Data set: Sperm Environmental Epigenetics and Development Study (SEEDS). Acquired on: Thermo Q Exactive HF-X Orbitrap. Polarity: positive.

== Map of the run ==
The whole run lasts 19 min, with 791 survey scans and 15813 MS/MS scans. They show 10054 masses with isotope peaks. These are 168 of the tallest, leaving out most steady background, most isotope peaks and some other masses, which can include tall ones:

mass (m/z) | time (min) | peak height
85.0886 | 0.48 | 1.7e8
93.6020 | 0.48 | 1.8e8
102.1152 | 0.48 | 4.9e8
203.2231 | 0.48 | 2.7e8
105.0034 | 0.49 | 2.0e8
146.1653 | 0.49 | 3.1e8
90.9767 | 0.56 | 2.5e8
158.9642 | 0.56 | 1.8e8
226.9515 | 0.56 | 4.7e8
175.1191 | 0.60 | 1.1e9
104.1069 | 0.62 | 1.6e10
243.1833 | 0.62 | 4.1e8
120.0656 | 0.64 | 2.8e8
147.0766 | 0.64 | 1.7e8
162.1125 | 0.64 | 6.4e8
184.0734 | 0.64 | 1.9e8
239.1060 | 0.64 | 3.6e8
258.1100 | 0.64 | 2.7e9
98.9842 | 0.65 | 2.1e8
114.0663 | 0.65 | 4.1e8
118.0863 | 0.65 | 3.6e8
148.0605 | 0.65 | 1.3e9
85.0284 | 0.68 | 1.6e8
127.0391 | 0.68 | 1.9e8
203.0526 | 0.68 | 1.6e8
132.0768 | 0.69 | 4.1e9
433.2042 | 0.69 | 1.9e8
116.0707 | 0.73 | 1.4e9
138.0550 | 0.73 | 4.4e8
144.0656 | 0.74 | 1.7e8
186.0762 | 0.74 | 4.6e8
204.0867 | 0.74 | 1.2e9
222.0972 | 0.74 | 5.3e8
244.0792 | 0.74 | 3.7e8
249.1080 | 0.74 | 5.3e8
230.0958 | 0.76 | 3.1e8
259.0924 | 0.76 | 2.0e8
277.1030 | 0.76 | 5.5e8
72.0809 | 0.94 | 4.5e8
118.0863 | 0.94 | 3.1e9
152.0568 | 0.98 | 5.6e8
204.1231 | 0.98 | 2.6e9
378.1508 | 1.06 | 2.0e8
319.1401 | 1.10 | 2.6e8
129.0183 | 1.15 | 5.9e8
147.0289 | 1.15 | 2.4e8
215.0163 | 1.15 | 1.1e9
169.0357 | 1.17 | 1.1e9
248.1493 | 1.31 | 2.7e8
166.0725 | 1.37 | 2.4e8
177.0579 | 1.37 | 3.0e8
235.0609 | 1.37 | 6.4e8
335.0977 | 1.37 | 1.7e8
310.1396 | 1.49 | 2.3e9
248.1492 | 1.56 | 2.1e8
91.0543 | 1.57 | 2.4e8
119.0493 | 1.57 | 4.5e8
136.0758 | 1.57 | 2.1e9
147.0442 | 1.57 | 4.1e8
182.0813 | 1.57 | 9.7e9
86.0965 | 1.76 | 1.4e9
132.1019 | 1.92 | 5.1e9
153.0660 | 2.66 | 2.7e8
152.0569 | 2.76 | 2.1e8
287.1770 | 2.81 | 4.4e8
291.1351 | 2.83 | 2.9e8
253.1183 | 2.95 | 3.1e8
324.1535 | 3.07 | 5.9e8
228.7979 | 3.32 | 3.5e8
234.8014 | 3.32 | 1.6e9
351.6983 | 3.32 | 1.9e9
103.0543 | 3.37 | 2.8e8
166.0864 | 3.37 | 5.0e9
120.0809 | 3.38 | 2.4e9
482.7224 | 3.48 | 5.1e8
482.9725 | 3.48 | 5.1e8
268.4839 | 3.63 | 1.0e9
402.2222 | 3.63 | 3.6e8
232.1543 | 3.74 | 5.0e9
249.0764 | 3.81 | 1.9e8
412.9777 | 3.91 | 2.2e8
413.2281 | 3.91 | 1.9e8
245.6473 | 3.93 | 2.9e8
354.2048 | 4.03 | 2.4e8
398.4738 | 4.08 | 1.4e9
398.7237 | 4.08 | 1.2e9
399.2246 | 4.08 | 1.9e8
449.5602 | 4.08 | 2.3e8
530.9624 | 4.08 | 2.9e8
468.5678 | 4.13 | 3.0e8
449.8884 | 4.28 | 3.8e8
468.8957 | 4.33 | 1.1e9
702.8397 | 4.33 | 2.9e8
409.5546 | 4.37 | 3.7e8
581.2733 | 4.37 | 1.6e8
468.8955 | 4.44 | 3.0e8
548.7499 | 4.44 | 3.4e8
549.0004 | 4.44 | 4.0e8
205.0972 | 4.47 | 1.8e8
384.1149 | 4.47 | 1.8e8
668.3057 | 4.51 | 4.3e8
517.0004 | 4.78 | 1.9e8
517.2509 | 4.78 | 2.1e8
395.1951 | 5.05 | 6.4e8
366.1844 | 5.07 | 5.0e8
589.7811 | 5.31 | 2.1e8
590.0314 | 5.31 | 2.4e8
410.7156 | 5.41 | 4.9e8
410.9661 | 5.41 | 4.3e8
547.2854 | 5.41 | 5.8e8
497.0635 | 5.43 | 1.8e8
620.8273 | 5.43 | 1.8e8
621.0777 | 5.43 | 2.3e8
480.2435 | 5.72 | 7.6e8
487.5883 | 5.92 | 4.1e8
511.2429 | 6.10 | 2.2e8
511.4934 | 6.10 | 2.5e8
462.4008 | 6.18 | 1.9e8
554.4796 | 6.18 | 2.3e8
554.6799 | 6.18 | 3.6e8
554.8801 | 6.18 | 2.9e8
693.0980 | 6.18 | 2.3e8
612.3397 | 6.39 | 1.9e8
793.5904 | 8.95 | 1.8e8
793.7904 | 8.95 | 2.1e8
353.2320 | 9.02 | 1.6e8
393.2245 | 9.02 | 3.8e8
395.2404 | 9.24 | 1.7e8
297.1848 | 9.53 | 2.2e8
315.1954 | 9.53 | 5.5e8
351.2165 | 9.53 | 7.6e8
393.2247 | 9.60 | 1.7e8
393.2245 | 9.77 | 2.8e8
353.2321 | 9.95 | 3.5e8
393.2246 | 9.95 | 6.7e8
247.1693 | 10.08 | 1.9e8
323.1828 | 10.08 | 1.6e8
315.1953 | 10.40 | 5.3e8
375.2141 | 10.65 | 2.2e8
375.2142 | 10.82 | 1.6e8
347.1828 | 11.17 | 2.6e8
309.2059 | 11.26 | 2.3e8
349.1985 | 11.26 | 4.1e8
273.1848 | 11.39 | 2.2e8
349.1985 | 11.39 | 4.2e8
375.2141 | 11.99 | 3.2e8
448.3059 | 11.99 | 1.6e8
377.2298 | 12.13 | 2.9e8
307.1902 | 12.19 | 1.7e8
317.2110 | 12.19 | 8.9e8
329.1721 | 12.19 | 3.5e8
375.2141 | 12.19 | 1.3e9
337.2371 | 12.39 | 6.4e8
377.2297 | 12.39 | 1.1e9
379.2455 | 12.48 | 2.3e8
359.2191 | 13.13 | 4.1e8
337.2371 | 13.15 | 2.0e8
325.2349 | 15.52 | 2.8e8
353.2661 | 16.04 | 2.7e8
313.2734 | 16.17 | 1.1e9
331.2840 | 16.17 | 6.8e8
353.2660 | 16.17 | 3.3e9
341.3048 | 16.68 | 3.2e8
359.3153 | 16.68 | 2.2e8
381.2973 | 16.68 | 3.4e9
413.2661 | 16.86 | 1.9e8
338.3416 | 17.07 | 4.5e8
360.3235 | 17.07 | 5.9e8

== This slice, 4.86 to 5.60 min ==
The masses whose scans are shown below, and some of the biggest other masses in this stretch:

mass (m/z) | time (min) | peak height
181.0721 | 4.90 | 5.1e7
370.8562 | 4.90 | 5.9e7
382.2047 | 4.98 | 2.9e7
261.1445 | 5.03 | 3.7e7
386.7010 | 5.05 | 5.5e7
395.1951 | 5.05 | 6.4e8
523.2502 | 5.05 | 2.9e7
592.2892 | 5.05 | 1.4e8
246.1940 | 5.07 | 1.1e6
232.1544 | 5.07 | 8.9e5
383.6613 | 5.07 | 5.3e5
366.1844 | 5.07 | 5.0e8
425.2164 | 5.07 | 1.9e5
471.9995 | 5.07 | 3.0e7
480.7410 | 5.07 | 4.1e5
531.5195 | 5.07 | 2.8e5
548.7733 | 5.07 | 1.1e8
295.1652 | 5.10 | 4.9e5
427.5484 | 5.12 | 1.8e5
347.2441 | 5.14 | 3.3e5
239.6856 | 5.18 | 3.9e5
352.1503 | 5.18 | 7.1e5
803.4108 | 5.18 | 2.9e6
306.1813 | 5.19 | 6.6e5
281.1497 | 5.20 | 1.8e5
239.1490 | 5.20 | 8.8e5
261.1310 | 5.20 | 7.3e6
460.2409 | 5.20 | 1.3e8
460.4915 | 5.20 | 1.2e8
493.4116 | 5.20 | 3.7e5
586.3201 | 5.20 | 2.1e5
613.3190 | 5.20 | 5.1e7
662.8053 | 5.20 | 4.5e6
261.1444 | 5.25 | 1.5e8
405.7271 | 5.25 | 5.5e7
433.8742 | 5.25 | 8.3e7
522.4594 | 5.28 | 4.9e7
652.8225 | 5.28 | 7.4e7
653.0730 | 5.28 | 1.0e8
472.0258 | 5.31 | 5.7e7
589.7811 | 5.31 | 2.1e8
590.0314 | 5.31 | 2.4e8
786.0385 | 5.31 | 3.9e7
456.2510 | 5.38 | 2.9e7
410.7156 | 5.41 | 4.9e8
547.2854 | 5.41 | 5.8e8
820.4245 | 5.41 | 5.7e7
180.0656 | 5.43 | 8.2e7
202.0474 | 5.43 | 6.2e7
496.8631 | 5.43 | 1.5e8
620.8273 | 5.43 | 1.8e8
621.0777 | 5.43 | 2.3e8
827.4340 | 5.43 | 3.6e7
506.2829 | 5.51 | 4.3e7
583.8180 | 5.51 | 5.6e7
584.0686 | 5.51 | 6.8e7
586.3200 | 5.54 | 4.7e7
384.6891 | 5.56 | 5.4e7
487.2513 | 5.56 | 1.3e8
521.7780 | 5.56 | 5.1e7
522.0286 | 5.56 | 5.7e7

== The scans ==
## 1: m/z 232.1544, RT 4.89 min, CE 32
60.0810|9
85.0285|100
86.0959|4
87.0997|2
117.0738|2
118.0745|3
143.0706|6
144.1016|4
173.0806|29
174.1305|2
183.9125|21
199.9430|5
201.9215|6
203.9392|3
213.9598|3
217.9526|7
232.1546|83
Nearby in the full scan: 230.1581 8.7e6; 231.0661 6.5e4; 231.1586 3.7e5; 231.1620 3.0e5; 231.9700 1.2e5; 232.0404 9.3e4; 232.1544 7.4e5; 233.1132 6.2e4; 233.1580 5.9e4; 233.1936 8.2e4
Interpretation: Level 3: CAR 4:0 | C11H21NO4 | [M+H]+. The spectrum gives chain length, not branching or attachment site.
Fragment ions:
- 60.0810 C3H10N+ (C8H12O4 lost)
- 85.0285 C4H5O2+ (C7H17NO2 lost)
- 143.0706 C7H11O3+ (C4H11NO lost)
- 173.0806 C8H13O4+ (C3H9N lost)
- 232.1546 precursor

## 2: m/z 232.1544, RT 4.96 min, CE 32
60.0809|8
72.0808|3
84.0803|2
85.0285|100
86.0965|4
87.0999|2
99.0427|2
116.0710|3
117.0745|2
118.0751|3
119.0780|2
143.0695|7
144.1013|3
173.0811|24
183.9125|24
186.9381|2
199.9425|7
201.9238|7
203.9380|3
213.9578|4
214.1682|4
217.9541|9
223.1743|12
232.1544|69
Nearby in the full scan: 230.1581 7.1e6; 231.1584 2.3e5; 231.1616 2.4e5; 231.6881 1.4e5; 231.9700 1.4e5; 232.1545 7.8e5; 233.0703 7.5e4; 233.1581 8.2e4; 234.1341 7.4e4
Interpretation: Fragments are those of a acylcarnitine. Mass fits CAR 4:0, C11H21NO4, as [M+H]+.
Fragment ions:
- 60.0809 C3H10N+ (C8H12O4 lost)
- 85.0285 C4H5O2+ (C7H17NO2 lost)
- 143.0695 C7H11O3+ (C4H11NO lost)
- 173.0811 C8H13O4+ (C3H9N lost)
- 232.1544 precursor

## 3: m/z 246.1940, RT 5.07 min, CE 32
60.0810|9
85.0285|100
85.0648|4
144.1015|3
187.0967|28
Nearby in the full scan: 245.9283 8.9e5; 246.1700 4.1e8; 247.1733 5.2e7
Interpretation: Low-mass fragments fit 60.0810 C3H10N+. No confident formula. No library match. The spectrum may be mixed.

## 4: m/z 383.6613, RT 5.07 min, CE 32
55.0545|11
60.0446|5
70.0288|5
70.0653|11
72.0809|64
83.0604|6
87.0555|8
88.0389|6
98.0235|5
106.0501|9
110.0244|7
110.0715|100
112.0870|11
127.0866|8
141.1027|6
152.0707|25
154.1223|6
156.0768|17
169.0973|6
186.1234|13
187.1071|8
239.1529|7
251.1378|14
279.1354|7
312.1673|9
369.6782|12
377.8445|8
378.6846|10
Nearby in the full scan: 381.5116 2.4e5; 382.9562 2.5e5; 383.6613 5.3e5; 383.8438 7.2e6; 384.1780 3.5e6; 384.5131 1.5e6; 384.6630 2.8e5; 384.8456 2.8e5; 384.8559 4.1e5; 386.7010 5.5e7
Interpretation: Low-mass fragments fit 169.0973 C8H13N2O2+, 156.0768 C6H10N3O2+, 152.0707 C8H10NO2+, 141.1027 C7H13N2O+, 127.0866 C6H11N2O+, 112.0870 C5H10N3+, 110.0715 C5H8N3+, 106.0501 C3H8NO3+, 98.0235 C4H4NO2+, 88.0389 C3H6NO2+, 87.0555 C3H7N2O+, 83.0604 C4H7N2+, 72.0809 C4H10N+, 70.0653 C4H8N+, 70.0288 C3H4NO+, 60.0446 C2H6NO+, 55.0545 C4H7+. Commonly read as 110.0715 (histidine immonium), though other structures fit. No confident formula. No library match. The spectrum may be mixed.

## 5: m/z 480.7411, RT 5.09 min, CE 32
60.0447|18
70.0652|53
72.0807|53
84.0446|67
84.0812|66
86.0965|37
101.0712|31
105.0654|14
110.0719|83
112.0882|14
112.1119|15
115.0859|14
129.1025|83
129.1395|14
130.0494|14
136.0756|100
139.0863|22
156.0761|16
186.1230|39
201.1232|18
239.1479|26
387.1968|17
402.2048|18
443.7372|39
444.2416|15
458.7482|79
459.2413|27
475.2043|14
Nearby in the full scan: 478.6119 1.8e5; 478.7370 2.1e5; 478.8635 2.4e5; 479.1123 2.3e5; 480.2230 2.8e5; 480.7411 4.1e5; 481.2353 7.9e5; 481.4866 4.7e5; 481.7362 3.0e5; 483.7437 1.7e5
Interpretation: Low-mass fragments fit 139.0863 C7H11N2O+, 136.0756 C8H10NO+, 129.1025 C6H13N2O+, 112.1119 C7H14N+, 101.0712 C4H9N2O+, 86.0965 C5H12N+, 84.0812 C5H10N+, 84.0446 C4H6NO+, 72.0807 C4H10N+, 70.0652 C4H8N+, 60.0447 C2H6NO+. Commonly read as 136.0756 (tyrosine immonium), 86.0965 (leucine or isoleucine immonium), 84.0812 (lysine or pipecolate immonium), though other structures fit. No confident formula. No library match. The spectrum may be mixed.

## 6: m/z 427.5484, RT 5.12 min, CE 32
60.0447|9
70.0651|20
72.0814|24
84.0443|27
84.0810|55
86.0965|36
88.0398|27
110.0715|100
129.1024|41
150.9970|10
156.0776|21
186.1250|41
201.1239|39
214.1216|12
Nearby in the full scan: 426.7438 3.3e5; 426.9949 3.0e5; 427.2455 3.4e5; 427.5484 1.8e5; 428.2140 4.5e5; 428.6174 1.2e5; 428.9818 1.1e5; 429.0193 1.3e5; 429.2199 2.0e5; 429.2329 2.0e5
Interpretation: Low-mass fragments fit 129.1024 C6H13N2O+, 110.0715 C5H8N3+, 88.0398 C3H6NO2+, 86.0965 C5H12N+, 84.0810 C5H10N+, 84.0443 C4H6NO+, 70.0651 C4H8N+, 60.0447 C2H6NO+. Commonly read as 110.0715 (histidine immonium), 86.0965 (leucine or isoleucine immonium), 84.0810 (lysine or pipecolate immonium), though other structures fit. No confident formula. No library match. The spectrum may be mixed.

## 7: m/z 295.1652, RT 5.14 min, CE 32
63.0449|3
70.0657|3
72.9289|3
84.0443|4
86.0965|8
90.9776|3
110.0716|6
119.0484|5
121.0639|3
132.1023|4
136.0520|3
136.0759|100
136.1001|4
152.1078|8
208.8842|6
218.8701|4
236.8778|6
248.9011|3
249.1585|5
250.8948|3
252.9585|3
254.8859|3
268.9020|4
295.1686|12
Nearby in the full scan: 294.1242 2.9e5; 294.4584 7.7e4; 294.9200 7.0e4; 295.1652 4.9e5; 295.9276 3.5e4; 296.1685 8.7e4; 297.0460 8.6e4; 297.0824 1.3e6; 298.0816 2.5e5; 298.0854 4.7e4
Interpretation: [M+H]+ of C15H22N2O4; probably H-Tyr-Ile-OH, CCC(C)C(NC(=O)C(N)Cc1ccc(O)cc1)C(=O)O or a near isomer. Confidence 0.73. Class: Carboxylic acids and derivatives.
Fragment ions:
- 86.0965 C5H12N+
- 119.0484 C8H7O+ (C7H16N2O3 lost)
- 132.1023 C6H14NO2+ (C9H9NO2 lost)
- 136.0759 C8H10NO+ (C7H13NO3 lost)
- 152.1078 C9H14NO+ (C6H9NO3 lost)
- 295.1686 precursor

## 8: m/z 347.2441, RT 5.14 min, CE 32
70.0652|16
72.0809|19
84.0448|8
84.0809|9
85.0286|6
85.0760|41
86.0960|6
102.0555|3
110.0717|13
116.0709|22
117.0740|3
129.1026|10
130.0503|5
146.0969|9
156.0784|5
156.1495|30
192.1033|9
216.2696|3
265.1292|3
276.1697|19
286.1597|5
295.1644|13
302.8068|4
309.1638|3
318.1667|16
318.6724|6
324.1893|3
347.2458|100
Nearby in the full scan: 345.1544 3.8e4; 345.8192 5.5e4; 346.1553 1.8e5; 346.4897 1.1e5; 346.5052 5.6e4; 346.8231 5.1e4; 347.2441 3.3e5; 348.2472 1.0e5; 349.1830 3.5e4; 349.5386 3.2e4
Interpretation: Low-mass fragments fit 156.1495 C8H18N3+, 146.0969 C10H12N+, 130.0503 C5H8NO3+, 129.1026 C6H13N2O+, 116.0709 C5H10NO2+, 110.0717 C5H8N3+, 102.0555 C4H8NO2+, 86.0960 C5H12N+, 85.0760 C4H9N2+, 85.0286 C4H5O2+, 84.0809 C5H10N+, 84.0448 C4H6NO+, 72.0809 C4H10N+, 70.0652 C4H8N+. Commonly read as 110.0717 (histidine immonium), 84.0809 (lysine or pipecolate immonium), 84.0448 (glutamate or glutamine fragment), though other structures fit. Ranked ion formulas (unconfirmed): C19H31N4O2+ 0.22. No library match.

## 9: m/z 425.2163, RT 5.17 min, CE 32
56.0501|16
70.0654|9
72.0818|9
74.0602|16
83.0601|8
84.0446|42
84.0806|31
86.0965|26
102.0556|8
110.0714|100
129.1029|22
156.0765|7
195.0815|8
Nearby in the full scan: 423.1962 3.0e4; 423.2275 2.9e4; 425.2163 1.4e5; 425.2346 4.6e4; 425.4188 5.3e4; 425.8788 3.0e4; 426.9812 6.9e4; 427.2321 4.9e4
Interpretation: Low-mass fragments fit 156.0765 C6H10N3O2+, 129.1029 C6H13N2O+, 110.0714 C5H8N3+, 102.0556 C4H8NO2+, 86.0965 C5H12N+, 84.0806 C5H10N+, 84.0446 C4H6NO+, 83.0601 C4H7N2+, 74.0602 C3H8NO+, 70.0654 C4H8N+. Commonly read as 110.0714 (histidine immonium), 86.0965 (leucine or isoleucine immonium), 84.0806 (lysine or pipecolate immonium), though other structures fit. No confident formula. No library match.

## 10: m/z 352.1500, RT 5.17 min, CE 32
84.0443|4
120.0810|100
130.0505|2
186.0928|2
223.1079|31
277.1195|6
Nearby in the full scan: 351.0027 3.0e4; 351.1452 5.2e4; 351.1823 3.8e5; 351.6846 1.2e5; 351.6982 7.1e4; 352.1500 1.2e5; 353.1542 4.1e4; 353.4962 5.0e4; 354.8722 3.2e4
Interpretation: Ion C16H22N3O6+, likely [M+H]+ of C16H21N3O6; structure open. Confidence 0.96. Class: Carboxylic acids and derivatives.
Fragment ions:
- 84.0443 C4H6NO+
- 120.0810 C8H10N+
- 223.1079 C11H15N2O3+ (C5H7NO3 lost)
- 277.1195 C14H17N2O4+ (C2H5NO2 lost)
Structure candidates for C16H21N3O6 [M+H]+, most likely first:
- NC(CCC(=O)NC(Cc1ccccc1)C(=O)NCC(=O)O)C(=O)O (in silico) 20%
- Glu-Phe-Gly, NC(CCC(=O)O)C(=O)NC(Cc1ccccc1)C(=O)NCC(=O)O 4%
- Gly-Phe-Glu, NCC(=O)NC(Cc1ccccc1)C(=O)NC(CCC(=O)O)C(=O)O 3%
- other 73%

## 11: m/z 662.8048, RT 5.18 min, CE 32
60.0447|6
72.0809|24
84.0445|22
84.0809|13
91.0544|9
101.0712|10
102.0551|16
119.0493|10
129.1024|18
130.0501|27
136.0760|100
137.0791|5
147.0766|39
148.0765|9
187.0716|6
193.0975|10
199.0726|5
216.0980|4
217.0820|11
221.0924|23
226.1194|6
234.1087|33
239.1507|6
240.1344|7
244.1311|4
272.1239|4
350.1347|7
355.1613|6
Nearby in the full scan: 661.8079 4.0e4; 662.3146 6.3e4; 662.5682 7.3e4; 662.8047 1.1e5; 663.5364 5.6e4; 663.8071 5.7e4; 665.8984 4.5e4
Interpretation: Low-mass fragments fit 147.0766 C5H11N2O3+, 136.0760 C8H10NO+, 130.0501 C5H8NO3+, 129.1024 C6H13N2O+, 102.0551 C4H8NO2+, 101.0712 C4H9N2O+, 91.0544 C7H7+, 84.0809 C5H10N+, 84.0445 C4H6NO+, 72.0809 C4H10N+, 60.0447 C2H6NO+. Commonly read as 136.0760 (tyrosine immonium), 84.0445 (glutamate or glutamine fragment), though other structures fit. No confident formula. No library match. The spectrum may be mixed.

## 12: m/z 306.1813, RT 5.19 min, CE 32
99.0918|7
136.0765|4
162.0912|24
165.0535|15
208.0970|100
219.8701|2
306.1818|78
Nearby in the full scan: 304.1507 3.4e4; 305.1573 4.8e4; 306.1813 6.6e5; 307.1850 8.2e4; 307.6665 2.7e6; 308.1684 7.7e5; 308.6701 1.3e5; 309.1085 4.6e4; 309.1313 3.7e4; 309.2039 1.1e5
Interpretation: Best ion formula, uncertain: C16H24N3O3+. This ion alone may not settle the call. Confidence 0.86.
Fragment ions:
- 99.0918 C5H11N2+
- 136.0765 C8H10NO+ (C8H14N2O2 lost)
- 162.0912 C10H12NO+ (C6H12N2O2 lost)
- 165.0535 C7H7N3O2+•
- 208.0970 C11H14NO3+ (C5H10N2 lost)
- 306.1818 precursor

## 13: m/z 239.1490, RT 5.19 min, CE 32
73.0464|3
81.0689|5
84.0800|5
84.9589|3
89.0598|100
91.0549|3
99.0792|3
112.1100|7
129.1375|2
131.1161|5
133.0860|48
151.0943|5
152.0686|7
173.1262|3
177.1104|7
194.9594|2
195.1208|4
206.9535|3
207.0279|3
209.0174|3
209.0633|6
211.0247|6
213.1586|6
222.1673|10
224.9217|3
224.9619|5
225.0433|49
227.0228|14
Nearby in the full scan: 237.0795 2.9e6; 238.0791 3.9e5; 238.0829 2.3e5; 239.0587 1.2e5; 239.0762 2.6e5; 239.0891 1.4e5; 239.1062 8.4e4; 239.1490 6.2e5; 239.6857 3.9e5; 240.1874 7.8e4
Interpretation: [M+H]+ of C10H22O6; a weak lead is pentaethylene glycol, OCCOCCOCCOCCOCCO or something close to it. Confidence 0.58. The spectrum may be mixed.
Fragment ions:
- 89.0598 C4H9O2+ (C6H14O4 lost)
- 133.0860 C6H13O3+ (C4H10O3 lost)
Structure candidates for C10H22O6 [M+H]+, most likely first:
- pentaethylene glycol, OCCOCCOCCOCCOCCO 43%
- other 57%

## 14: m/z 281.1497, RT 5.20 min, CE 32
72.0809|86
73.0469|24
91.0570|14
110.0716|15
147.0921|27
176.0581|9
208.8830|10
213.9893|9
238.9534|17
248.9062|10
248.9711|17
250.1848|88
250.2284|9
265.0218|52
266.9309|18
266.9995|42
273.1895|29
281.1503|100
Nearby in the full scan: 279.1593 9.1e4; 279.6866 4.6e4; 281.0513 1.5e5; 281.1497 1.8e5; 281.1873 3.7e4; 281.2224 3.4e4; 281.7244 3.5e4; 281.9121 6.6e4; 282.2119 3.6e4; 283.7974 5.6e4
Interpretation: Low-mass fragments fit 147.0921 C9H11N2+, 110.0716 C5H8N3+, 72.0809 C4H10N+. Commonly read as 110.0716 (histidine immonium), though other structures fit. No confident formula. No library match. The spectrum may be mixed.

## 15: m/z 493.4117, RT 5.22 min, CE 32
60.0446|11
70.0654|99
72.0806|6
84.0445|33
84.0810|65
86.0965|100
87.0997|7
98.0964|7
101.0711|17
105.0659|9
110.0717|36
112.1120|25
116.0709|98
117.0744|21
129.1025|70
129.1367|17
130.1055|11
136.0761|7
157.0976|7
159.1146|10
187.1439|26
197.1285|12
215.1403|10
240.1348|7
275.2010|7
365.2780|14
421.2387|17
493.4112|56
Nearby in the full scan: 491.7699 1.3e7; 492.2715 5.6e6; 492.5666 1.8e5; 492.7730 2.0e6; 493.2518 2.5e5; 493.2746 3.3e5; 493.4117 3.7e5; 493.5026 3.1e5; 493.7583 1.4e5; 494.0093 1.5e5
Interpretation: Low-mass fragments fit 157.0976 C7H13N2O2+, 136.0761 C8H10NO+, 129.1025 C6H13N2O+, 116.0709 C5H10NO2+, 112.1120 C7H14N+, 110.0717 C5H8N3+, 105.0659 C3H9N2O2+, 101.0711 C4H9N2O+, 98.0964 C6H12N+, 86.0965 C5H12N+, 84.0810 C5H10N+, 84.0445 C4H6NO+, 72.0806 C4H10N+, 70.0654 C4H8N+, 60.0446 C2H6NO+. Commonly read as 110.0717 (histidine immonium), 86.0965 (leucine or isoleucine immonium), 84.0810 (lysine or pipecolate immonium), though other structures fit. Ranked ion formulas (unconfirmed): C28H53N4O3+ 0.17. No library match. The spectrum may be mixed.

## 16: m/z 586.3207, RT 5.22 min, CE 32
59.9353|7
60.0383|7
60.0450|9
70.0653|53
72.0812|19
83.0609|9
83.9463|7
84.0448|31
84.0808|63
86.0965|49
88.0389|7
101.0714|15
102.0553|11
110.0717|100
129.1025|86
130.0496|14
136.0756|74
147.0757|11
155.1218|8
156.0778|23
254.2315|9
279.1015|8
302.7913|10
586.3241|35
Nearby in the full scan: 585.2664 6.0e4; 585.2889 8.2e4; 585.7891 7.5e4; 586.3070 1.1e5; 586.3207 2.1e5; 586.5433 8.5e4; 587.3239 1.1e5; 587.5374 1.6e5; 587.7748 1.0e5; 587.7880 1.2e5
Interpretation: Composition C25H44N7O9+; not identified further. A better scan would help confirm this. Confidence 0.96. The spectrum may be mixed.
Fragment ions:
- 60.0450 C2H6NO+
- 70.0653 C4H8N+
- 72.0812 C4H10N+
- 83.0609 C4H7N2+
- 84.0448 C4H6NO+
- 84.0808 C5H10N+
- 86.0965 C5H12N+
- 88.0389 C3H6NO2+
- 101.0714 C4H9N2O+
- 102.0553 C4H8NO2+
- 110.0717 C5H8N3+
- 129.1025 C6H13N2O+
- 130.0496 C5H8NO3+
- 136.0756 C8H10NO+
- 147.0757 C5H11N2O3+
- 156.0778 C6H10N3O2+
- 279.1015 C18H15O3+
- 586.3241 precursor

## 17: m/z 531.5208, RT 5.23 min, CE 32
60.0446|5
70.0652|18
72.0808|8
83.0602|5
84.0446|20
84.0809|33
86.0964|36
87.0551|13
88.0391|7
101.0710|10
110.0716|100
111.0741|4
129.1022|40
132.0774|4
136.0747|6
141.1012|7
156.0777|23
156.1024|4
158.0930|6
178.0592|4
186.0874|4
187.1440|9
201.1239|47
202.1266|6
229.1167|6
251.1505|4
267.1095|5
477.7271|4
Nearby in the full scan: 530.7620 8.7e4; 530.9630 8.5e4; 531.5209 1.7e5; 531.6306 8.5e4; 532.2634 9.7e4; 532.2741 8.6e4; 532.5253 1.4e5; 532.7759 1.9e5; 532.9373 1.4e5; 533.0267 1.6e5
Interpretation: Low-mass fragments fit 158.0930 C6H12N3O2+, 129.1022 C6H13N2O+, 110.0716 C5H8N3+, 101.0710 C4H9N2O+, 88.0391 C3H6NO2+, 87.0551 C3H7N2O+, 86.0964 C5H12N+, 84.0809 C5H10N+, 84.0446 C4H6NO+, 83.0602 C4H7N2+, 72.0808 C4H10N+, 70.0652 C4H8N+. Commonly read as 110.0716 (histidine immonium), 86.0964 (leucine or isoleucine immonium), 84.0809 (lysine or pipecolate immonium), though other structures fit. No confident formula. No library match. The spectrum may be mixed.

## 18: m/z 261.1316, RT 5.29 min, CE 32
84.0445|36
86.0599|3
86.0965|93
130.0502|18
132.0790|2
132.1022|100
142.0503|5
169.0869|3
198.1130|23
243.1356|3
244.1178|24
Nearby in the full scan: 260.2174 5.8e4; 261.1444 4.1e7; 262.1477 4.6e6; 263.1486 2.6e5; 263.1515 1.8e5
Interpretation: Appears at about the same time as scan 13, and together they fit one molecule, C10H22O6, as [M+H]+ there and [M+Na]+ here. Without that clue: Low-mass fragments fit 132.1022 C6H14NO2+, 86.0965 C5H12N+, 84.0445 C4H6NO+. Commonly read as 86.0965 (leucine or isoleucine immonium), 84.0445 (glutamate or glutamine fragment), though other structures fit. No confident formula. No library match. The spectrum may be mixed.

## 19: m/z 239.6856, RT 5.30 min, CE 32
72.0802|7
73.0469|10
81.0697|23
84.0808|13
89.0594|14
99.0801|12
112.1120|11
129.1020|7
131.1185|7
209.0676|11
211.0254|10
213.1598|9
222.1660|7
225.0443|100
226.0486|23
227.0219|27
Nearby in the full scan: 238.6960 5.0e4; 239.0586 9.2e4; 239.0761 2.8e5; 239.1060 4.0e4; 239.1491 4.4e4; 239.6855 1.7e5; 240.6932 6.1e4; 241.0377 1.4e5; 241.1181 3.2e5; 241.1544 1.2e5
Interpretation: No confident formula. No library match. The spectrum may be mixed.

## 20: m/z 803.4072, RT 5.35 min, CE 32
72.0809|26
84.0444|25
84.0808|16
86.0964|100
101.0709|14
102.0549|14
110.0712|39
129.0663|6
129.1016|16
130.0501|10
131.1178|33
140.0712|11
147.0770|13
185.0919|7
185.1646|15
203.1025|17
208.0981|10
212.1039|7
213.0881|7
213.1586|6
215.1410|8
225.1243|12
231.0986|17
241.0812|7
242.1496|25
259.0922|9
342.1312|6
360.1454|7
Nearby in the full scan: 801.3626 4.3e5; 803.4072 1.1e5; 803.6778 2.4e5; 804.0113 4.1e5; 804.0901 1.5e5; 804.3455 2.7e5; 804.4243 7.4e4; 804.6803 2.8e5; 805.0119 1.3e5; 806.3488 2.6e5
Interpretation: Low-mass fragments fit 147.0770 C5H11N2O3+, 140.0712 C7H10NO2+, 131.1178 C6H15N2O+, 130.0501 C5H8NO3+, 129.0663 C5H9N2O2+, 110.0712 C5H8N3+, 102.0549 C4H8NO2+, 101.0709 C4H9N2O+, 86.0964 C5H12N+, 84.0808 C5H10N+, 84.0444 C4H6NO+, 72.0809 C4H10N+. Commonly read as 110.0712 (histidine immonium), 86.0964 (leucine or isoleucine immonium), 84.0808 (lysine or pipecolate immonium), though other structures fit. No confident formula. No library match. The spectrum may be mixed.

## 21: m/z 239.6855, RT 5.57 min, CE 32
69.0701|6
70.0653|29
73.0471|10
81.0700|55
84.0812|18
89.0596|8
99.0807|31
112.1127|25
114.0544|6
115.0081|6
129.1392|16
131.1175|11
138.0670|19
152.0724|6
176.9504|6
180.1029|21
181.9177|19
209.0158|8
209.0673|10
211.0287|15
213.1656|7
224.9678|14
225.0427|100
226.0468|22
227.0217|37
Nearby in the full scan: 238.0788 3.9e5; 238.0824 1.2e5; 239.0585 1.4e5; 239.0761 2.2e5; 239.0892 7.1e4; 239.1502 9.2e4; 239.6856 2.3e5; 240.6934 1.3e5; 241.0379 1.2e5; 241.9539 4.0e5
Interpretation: No confident formula. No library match. The spectrum may be mixed.

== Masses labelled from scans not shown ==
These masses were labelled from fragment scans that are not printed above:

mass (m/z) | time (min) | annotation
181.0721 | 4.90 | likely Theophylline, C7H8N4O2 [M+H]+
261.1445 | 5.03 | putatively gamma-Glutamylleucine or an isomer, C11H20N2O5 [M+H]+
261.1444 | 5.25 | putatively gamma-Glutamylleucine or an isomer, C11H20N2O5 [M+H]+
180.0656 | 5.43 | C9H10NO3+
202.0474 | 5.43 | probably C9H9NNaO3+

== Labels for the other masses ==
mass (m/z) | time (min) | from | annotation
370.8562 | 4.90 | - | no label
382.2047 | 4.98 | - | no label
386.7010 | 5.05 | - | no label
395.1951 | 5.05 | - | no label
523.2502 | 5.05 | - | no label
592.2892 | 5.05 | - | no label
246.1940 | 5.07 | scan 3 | no label
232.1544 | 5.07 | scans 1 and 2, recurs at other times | CAR 4:0, C11H21NO4 [M+H]+ (perhaps background, or a peak's tail)
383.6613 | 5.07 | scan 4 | no label
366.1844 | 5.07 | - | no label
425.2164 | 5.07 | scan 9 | no label
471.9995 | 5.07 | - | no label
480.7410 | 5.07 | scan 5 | no label
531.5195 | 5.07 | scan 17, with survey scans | probably an isotope peak of 531.0170
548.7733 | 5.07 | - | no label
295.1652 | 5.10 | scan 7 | likely H-Tyr-Ile-OH or an isomer, C15H22N2O4 [M+H]+
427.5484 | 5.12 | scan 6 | no label
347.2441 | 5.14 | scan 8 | no label
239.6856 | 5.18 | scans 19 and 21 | no label
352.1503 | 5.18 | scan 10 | probably C16H21N3O6 [M+H]+
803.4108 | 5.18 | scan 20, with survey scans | probably an isotope peak of 802.9095
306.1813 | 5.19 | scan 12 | tentatively C16H24N3O3+
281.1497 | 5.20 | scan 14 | no label
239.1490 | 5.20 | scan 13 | tentatively pentaethylene glycol or an isomer, C10H22O6 [M+H]+ (the spectrum may be mixed), usually a lab contaminant
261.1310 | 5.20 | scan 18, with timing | probably [M+Na]+ of the molecule that gives 239.1490 (tentatively pentaethylene glycol or an isomer), usually a lab contaminant
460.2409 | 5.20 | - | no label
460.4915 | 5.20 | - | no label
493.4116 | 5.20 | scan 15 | no label
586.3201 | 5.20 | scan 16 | probably C25H44N7O9+ (the spectrum may be mixed)
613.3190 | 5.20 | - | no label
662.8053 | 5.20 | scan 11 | no label
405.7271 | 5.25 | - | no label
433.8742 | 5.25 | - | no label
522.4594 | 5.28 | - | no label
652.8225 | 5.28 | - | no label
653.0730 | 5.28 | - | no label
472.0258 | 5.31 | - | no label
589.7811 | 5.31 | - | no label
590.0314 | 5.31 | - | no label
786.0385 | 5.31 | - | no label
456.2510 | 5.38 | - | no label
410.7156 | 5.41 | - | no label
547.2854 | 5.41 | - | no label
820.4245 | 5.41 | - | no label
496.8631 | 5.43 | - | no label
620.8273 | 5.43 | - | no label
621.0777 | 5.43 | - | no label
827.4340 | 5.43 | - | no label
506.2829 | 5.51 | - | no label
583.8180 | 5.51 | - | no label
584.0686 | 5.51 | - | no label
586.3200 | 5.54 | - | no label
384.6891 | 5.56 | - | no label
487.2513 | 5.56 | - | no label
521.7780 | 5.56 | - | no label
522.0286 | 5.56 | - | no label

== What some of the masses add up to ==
- At 5.20 min, 2 masses probably come from one molecule, tentatively pentaethylene glycol or an isomer (C10H22O6), usually a lab contaminant: 239.1490 [M+H]+ and 261.1310 [M+Na]+.